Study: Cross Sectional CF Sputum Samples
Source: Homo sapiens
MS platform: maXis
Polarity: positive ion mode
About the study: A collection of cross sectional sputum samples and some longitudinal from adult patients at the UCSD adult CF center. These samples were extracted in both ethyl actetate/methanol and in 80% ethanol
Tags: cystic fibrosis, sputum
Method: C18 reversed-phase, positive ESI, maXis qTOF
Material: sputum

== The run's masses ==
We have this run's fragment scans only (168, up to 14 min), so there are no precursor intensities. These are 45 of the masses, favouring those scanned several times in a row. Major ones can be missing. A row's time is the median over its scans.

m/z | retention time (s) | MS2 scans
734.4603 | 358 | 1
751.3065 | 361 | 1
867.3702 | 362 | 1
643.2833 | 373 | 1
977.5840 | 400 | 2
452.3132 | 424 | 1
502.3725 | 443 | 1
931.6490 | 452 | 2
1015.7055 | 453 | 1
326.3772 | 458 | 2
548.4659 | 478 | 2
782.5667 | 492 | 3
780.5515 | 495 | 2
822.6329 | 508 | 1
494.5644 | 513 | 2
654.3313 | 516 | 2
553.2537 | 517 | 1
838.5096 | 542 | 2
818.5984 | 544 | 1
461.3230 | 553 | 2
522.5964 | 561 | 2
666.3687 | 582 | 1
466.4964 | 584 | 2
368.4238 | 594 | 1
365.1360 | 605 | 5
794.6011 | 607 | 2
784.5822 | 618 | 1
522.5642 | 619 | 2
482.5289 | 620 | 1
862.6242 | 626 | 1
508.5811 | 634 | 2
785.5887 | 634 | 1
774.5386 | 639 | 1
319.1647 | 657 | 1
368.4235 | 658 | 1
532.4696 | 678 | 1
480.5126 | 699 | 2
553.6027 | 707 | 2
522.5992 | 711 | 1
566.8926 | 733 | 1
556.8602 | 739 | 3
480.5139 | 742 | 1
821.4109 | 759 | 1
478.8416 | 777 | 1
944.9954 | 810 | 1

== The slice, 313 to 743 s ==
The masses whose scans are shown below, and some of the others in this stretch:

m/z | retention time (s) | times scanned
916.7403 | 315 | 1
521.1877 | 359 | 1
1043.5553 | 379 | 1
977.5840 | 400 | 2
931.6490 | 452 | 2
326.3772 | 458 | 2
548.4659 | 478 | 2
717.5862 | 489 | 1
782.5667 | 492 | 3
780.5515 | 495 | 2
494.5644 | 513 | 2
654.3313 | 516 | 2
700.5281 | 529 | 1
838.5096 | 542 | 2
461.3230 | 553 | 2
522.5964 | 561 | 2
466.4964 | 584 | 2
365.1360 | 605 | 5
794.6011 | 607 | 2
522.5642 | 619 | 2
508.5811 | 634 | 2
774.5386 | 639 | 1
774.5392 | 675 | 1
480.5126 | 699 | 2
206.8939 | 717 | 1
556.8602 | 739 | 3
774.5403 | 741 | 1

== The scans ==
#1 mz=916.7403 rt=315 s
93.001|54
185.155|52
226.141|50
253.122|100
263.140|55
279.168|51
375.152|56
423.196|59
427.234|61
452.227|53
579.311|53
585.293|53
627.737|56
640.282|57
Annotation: Best ion formula, uncertain: C59H98NO6+. Some main peaks are unassigned, so the spectrum may be mixed.

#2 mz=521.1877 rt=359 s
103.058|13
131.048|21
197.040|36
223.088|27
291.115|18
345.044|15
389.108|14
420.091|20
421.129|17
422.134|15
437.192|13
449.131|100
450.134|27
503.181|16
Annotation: Tezacaftor, CC(C)(CO)c1cc2cc(NC(=O)C3(c4ccc5c(c4)OC(F)(F)O5)CC3)c(F)cc2n1CC(O)CO; C26H27F3N2O6, [M+H]+. No standard was run. (p = 0.96).
Annotated peaks:
503.181: C26H26F3N2O5+
449.131: C22H20F3N2O5+
437.192: C24H28F3O4+
420.091: C20H15F3N2O5+•
Candidates for C26H27F3N2O6 [M+H]+, with the chance of each:
Tezacaftor, CC(C)(CO)c1cc2cc(NC(=O)C3(c4ccc5c(c4)OC(F)(F)O5)CC3)c(F)cc2n1CC(O)CO (0.96)
other (0.04)

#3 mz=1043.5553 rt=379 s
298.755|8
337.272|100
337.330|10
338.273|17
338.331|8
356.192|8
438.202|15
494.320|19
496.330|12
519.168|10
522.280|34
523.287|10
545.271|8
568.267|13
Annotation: Best ion formula, uncertain: C48H89N2O18P2+. Another ion of the same compound would help confirm this. (p = 0.52).
Annotated peaks:
337.272: C21H37O3+

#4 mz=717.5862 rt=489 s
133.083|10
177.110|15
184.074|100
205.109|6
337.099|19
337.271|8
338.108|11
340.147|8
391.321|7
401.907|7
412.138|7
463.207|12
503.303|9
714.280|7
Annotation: Fragments are those of a sphingomyelin. Mass fits SM 35:1;O2, C40H81N2O6P, as [M+H]+. Sum composition; the individual chains are not resolved.

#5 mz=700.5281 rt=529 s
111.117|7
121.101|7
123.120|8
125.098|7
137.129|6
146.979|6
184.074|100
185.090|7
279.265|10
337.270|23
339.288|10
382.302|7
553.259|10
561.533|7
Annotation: Best ion formula, uncertain: C39H75NO7P+. (p = 0.57).
Annotated peaks:
339.288: C21H39O3+
121.101: C9H13+
111.117: C8H15+

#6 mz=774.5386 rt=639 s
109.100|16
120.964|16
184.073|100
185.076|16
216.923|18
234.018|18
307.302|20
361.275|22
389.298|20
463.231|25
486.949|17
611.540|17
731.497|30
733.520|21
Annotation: Precursor ion composition C45H77NO7P+; no structure assigned.
Annotated peaks:
733.520: C43H74O7P+
731.497: C43H72O7P+
611.540: C41H71O3+
361.275: C23H37O3+
109.100: C8H13+

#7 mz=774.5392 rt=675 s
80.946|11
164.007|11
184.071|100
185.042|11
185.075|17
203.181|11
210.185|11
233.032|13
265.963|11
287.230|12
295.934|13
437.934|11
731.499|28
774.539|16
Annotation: Best ion formula, uncertain: C43H78NNaO7P+. The call may need more than this one scan. (p = 0.61).
Annotated peaks:
774.539: precursor
731.499: C41H73NaO7P+
233.032: C10H11NaO3P+
210.185: C13H24NO+
203.181: C15H23+

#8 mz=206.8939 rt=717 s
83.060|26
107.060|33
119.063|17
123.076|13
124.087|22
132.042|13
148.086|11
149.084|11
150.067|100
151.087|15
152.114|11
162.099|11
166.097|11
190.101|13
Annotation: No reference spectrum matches. Formula: undetermined.

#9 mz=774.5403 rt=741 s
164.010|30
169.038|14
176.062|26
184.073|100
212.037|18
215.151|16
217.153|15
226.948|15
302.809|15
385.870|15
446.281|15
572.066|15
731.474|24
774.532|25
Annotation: Formula only (level 4): ion C45H77NO7P+; adduct uncertain.
Annotated peaks:
446.281: C26H41NO3P+
169.038: C7H7NO4+•
164.010: C4H7NO4P+

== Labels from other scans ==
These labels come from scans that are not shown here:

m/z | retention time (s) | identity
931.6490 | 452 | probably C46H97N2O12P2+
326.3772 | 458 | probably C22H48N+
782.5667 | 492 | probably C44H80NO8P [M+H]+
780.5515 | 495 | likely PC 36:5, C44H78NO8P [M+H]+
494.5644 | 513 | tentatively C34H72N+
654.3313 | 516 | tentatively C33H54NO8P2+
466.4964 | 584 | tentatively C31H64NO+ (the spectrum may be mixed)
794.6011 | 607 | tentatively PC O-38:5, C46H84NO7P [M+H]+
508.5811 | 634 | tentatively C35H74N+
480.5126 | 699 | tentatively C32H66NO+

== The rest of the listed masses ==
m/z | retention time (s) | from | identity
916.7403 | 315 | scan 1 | tentatively C59H98NO6+ (the spectrum may be mixed)
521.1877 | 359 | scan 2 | Tezacaftor, C26H27F3N2O6 [M+H]+
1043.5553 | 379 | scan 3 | tentatively C48H89N2O18P2+
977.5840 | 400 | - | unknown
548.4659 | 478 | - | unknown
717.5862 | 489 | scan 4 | SM 35:1;O2, C40H81N2O6P [M+H]+
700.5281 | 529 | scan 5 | tentatively C39H75NO7P+
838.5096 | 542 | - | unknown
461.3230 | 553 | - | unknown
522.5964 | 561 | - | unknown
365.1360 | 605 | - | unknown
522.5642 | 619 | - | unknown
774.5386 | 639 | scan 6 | C45H77NO7P+
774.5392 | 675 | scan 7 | tentatively C43H78NNaO7P+
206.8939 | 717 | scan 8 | unknown
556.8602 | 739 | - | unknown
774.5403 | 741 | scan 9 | C45H77NO7P+